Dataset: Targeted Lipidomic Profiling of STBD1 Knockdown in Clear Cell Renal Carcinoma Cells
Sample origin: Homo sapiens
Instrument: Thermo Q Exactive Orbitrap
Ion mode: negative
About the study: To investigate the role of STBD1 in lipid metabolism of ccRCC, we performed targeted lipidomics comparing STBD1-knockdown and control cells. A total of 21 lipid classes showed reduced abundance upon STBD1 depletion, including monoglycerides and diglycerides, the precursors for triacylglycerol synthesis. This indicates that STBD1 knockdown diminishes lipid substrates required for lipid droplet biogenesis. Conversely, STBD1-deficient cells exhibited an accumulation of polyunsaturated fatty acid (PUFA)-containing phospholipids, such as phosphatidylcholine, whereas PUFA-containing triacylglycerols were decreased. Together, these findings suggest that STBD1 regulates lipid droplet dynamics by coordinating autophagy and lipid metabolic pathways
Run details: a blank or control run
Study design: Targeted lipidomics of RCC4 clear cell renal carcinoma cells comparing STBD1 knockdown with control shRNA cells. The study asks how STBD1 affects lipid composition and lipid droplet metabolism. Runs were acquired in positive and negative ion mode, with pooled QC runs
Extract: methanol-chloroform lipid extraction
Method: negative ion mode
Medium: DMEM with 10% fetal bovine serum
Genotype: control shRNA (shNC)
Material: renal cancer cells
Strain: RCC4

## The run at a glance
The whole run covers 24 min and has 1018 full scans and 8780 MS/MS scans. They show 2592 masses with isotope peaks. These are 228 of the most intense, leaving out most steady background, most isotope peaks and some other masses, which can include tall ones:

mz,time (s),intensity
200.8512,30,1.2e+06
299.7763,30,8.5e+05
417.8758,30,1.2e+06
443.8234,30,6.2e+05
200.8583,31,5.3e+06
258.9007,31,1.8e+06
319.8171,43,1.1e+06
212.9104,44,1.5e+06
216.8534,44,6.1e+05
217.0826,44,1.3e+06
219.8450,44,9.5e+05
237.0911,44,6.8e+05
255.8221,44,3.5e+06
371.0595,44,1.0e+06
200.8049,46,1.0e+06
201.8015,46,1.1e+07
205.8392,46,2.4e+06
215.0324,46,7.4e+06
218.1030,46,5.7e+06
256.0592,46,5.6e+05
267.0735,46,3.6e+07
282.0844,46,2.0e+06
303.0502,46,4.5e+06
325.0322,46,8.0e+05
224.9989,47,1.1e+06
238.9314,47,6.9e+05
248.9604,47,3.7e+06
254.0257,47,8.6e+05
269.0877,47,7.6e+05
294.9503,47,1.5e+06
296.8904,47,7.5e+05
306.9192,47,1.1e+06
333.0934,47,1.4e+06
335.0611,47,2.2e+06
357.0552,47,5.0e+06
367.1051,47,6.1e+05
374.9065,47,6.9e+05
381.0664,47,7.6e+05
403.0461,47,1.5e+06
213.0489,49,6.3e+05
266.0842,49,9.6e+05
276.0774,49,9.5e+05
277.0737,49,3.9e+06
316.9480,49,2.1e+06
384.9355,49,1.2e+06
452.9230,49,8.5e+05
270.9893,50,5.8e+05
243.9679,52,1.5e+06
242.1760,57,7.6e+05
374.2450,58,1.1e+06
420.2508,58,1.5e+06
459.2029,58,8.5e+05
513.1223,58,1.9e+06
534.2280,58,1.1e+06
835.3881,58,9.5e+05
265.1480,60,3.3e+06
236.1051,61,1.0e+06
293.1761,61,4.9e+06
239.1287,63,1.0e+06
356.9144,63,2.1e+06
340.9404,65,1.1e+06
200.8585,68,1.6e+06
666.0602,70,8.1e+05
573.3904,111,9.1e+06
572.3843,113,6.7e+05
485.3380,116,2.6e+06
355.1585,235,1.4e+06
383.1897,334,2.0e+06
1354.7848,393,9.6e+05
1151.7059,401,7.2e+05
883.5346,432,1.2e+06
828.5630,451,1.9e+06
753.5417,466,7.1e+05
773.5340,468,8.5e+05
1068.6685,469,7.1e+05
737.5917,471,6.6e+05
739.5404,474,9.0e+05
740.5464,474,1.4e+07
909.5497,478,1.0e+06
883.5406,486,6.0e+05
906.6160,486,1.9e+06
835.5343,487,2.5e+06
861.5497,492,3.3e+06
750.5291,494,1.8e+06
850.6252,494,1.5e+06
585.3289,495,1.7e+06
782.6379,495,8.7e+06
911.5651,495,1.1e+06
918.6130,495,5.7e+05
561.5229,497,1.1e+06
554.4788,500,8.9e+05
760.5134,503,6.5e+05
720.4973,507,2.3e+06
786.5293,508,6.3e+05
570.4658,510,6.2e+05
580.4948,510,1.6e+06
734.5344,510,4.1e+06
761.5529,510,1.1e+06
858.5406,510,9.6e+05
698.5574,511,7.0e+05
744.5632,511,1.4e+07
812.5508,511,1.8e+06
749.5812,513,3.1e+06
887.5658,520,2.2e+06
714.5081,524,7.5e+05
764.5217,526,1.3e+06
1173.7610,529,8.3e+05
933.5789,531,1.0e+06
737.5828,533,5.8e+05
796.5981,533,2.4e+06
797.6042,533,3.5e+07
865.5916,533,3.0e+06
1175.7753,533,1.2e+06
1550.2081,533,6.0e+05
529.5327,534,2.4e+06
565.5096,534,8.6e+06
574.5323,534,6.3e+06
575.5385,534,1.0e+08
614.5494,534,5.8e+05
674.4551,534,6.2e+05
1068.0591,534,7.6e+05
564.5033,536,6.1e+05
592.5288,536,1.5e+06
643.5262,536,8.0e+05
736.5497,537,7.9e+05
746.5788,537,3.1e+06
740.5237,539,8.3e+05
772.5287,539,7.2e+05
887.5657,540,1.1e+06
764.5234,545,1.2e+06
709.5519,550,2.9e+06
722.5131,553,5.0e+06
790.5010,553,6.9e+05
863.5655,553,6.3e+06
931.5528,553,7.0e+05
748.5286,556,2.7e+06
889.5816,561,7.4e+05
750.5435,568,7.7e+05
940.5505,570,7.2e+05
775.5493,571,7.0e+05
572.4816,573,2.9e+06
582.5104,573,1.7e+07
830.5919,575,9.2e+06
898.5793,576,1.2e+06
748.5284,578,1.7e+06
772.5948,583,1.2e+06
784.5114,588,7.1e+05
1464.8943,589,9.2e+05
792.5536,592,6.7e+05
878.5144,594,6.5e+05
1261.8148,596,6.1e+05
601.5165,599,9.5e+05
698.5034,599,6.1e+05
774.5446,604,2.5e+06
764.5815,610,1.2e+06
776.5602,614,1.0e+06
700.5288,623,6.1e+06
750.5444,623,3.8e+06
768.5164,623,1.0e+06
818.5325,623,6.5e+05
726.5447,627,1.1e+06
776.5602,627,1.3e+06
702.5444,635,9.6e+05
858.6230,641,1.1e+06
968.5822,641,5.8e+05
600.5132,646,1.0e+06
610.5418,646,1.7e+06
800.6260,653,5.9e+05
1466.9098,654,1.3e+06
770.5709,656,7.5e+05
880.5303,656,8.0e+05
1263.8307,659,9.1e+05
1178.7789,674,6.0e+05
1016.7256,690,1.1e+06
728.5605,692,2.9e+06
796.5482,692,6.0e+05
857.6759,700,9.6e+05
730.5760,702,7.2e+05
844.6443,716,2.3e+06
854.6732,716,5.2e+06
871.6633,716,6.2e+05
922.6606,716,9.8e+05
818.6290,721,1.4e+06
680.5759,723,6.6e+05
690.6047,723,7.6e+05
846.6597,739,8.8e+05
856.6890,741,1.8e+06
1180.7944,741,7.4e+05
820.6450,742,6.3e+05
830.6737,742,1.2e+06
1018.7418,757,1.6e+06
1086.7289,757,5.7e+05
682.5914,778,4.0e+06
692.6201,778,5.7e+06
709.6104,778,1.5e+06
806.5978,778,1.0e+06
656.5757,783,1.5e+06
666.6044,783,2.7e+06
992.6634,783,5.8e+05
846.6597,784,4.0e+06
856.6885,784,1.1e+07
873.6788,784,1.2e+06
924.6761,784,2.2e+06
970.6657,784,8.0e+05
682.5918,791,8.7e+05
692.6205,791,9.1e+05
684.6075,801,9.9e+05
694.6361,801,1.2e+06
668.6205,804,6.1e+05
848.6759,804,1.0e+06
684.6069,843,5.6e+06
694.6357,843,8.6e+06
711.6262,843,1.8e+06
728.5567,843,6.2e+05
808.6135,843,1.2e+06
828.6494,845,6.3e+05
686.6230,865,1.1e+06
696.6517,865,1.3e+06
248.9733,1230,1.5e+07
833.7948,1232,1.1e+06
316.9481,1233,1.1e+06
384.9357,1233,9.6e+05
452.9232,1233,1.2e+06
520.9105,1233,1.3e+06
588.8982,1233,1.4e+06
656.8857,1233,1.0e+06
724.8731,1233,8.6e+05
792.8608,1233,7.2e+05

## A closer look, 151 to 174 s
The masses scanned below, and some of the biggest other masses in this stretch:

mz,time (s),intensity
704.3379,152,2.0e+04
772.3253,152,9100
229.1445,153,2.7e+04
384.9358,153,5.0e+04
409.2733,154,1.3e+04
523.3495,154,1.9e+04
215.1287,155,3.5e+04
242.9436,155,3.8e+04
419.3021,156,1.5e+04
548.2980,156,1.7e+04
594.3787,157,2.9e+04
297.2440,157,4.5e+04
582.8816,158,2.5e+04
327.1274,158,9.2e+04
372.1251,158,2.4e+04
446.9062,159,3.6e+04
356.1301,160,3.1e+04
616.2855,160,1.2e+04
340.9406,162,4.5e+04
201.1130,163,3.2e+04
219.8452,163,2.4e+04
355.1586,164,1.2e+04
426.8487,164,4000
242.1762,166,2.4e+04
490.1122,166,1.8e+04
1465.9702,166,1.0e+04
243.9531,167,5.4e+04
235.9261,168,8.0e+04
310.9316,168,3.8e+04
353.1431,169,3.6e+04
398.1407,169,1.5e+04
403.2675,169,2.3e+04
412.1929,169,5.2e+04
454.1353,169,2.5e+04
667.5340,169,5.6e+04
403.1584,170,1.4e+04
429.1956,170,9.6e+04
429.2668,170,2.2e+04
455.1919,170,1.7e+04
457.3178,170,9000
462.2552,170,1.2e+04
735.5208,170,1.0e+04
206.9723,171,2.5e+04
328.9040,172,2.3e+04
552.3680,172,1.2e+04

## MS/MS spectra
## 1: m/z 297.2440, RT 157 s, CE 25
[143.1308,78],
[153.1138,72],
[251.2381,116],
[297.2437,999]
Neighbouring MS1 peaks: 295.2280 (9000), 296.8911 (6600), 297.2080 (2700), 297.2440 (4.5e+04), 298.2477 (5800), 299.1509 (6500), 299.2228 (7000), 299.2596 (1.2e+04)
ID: Ion formula probably C18H33O3-.

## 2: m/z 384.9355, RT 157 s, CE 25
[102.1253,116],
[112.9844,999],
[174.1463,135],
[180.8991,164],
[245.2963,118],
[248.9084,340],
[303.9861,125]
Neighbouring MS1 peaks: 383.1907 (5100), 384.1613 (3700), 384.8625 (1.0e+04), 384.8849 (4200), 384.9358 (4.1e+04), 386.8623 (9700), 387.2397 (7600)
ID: Likely inorganic or metal-containing ion. (p = 0.80)

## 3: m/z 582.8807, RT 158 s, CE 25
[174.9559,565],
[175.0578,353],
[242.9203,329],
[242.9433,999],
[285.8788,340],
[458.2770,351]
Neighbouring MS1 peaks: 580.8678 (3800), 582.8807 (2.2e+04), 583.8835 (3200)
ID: Likely inorganic or metal-containing ion. (p = 0.65)

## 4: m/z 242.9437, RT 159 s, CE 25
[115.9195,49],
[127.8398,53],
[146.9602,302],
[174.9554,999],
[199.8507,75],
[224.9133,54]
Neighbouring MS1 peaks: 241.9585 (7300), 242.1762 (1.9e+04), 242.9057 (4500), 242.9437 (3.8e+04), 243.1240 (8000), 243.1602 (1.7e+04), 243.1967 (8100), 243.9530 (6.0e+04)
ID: Likely inorganic or metal-containing ion. (p = 0.65) The spectrum may be mixed.

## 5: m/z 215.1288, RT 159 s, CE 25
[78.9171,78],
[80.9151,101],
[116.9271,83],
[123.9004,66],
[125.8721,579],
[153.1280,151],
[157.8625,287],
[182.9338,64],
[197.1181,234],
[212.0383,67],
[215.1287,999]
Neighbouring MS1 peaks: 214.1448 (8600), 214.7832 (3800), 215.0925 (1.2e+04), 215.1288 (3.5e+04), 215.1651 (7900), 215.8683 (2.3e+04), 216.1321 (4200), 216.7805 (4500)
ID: C11H19O4-; most likely C11H20O4 as [M-H]-. No structure assigned.

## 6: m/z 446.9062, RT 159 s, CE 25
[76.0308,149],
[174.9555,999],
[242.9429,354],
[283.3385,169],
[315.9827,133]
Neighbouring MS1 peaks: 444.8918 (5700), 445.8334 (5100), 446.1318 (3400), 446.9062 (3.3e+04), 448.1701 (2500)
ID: Likely inorganic or metal-containing ion. (p = 0.65)

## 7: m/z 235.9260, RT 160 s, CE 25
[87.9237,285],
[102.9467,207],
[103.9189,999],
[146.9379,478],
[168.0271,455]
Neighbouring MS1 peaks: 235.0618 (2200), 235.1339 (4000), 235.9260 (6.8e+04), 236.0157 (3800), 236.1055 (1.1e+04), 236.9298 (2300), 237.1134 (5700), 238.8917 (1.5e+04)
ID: Likely inorganic or metal-containing ion. (p = 0.65)

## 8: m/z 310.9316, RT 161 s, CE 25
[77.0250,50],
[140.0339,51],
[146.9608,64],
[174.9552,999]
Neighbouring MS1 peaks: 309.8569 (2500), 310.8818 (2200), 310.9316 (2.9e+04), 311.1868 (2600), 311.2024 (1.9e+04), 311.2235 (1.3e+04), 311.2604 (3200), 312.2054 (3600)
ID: Likely inorganic or metal-containing ion. (p = 0.65) The spectrum may be mixed.

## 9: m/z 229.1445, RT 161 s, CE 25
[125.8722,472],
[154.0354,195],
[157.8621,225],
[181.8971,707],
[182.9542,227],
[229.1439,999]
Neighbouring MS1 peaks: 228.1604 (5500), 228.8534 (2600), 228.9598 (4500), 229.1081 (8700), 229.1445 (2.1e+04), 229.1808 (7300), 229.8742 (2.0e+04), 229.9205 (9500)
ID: Ion formula probably C12H21O4-. A better scan would help confirm this. Much of the strong signal is not assigned to this ion. The spectrum may be mixed.

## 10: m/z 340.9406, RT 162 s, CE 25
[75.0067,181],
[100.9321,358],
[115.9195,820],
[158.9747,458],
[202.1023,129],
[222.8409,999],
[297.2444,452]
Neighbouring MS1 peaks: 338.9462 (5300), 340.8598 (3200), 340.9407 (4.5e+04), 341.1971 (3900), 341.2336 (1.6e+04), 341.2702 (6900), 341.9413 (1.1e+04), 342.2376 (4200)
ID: Likely inorganic or metal-containing ion. (p = 0.80)

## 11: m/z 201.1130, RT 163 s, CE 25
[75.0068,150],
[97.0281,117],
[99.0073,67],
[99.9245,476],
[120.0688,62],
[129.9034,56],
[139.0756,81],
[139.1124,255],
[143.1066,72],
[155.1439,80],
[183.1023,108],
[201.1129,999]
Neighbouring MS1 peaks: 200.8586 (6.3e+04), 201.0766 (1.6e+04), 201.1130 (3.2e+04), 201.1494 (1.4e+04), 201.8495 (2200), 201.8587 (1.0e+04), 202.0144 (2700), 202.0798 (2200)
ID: No annotation. The spectrum may be mixed.

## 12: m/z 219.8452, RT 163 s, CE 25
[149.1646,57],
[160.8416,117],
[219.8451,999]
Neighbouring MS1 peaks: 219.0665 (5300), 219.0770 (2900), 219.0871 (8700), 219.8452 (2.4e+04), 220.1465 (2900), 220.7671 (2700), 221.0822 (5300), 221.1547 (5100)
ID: Likely inorganic or metal-containing ion. A better scan would help confirm this. (p = 0.78)

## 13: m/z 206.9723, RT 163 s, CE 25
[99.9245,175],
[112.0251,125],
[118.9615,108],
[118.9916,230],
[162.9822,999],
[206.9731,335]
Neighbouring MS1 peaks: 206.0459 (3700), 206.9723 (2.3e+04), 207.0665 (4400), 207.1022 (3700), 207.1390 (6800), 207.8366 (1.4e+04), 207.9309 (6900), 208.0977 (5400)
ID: Likely inorganic or metal-containing ion. (p = 0.65)

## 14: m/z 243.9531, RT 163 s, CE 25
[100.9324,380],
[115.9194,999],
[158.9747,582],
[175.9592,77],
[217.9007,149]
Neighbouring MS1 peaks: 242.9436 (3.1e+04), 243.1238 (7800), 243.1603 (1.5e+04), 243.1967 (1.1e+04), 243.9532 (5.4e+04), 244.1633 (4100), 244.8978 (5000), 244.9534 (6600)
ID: Likely inorganic or metal-containing ion. (p = 0.80)

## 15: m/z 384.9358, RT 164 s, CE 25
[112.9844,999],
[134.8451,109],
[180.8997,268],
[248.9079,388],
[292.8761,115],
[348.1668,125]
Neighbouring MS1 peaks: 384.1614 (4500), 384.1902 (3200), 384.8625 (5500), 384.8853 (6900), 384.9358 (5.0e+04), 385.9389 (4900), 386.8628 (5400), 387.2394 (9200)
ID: Likely inorganic or metal-containing ion. (p = 0.80)

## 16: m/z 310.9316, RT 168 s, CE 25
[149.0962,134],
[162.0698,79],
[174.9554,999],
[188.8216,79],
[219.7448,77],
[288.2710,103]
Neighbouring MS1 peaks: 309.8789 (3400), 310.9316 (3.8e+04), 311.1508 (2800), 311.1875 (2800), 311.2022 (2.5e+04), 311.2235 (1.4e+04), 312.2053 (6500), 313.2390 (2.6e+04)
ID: Likely inorganic or metal-containing ion. (p = 0.65) The spectrum may be mixed.

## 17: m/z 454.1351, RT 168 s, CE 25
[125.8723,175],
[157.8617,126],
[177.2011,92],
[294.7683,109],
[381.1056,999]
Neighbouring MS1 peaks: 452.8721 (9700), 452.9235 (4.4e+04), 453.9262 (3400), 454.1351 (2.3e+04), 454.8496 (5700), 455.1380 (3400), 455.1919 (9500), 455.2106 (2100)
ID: Ranked ion formulas (unconfirmed): C20H24NO11- 0.22.

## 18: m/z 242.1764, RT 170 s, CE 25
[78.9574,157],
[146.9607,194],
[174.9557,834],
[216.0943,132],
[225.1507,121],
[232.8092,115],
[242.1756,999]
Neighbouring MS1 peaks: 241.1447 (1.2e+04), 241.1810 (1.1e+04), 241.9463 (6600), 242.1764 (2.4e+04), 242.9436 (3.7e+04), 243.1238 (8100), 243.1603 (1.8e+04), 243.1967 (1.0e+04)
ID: Ion formula probably C13H24NO3-. A better scan would help confirm this. Much of the strong signal is not assigned to this ion.

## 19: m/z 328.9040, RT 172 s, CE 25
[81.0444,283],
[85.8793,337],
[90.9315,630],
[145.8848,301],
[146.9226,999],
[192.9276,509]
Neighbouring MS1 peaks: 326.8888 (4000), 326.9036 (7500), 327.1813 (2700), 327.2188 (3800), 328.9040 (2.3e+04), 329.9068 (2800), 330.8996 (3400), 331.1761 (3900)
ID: Likely inorganic or metal-containing ion. (p = 0.80)

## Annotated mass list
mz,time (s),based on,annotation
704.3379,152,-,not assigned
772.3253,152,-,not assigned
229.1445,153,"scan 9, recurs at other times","tentatively C12H21O4- (the spectrum may be mixed) (perhaps background, or a peak's tail)"
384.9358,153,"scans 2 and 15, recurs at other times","probably an inorganic or metal-containing ion (perhaps background, or a peak's tail)"
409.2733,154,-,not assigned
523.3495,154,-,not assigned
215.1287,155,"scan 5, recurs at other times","probably C11H20O4 [M-H]- (perhaps background, or a peak's tail)"
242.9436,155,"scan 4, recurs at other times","probably an inorganic or metal-containing ion (perhaps background, or a peak's tail)"
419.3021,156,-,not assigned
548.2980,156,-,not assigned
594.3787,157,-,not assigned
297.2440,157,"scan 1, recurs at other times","tentatively C18H33O3- (perhaps background, or a peak's tail)"
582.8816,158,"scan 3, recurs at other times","probably an inorganic or metal-containing ion (perhaps background, or a peak's tail)"
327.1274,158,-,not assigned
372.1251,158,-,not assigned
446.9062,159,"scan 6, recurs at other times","probably an inorganic or metal-containing ion (perhaps background, or a peak's tail)"
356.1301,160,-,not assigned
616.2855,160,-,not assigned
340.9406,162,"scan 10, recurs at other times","probably an inorganic or metal-containing ion (perhaps background, or a peak's tail)"
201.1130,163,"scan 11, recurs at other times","not assigned (perhaps background, or a peak's tail)"
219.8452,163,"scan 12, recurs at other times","probably an inorganic or metal-containing ion (perhaps background, or a peak's tail)"
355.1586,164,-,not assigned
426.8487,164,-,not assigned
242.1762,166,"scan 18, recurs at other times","tentatively C13H24NO3- (the spectrum may be mixed) (perhaps background, or a peak's tail)"
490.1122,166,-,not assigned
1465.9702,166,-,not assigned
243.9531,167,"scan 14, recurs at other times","probably an inorganic or metal-containing ion (perhaps background, or a peak's tail)"
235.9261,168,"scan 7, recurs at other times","probably an inorganic or metal-containing ion (perhaps background, or a peak's tail)"
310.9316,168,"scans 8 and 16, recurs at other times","probably an inorganic or metal-containing ion (perhaps background, or a peak's tail)"
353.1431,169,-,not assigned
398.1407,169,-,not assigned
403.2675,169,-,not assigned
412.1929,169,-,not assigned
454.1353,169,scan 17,not assigned
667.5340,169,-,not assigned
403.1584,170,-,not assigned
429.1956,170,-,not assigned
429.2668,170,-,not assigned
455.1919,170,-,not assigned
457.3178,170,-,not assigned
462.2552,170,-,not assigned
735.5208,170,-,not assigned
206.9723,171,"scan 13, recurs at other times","probably an inorganic or metal-containing ion (perhaps background, or a peak's tail)"
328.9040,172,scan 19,probably an inorganic or metal-containing ion
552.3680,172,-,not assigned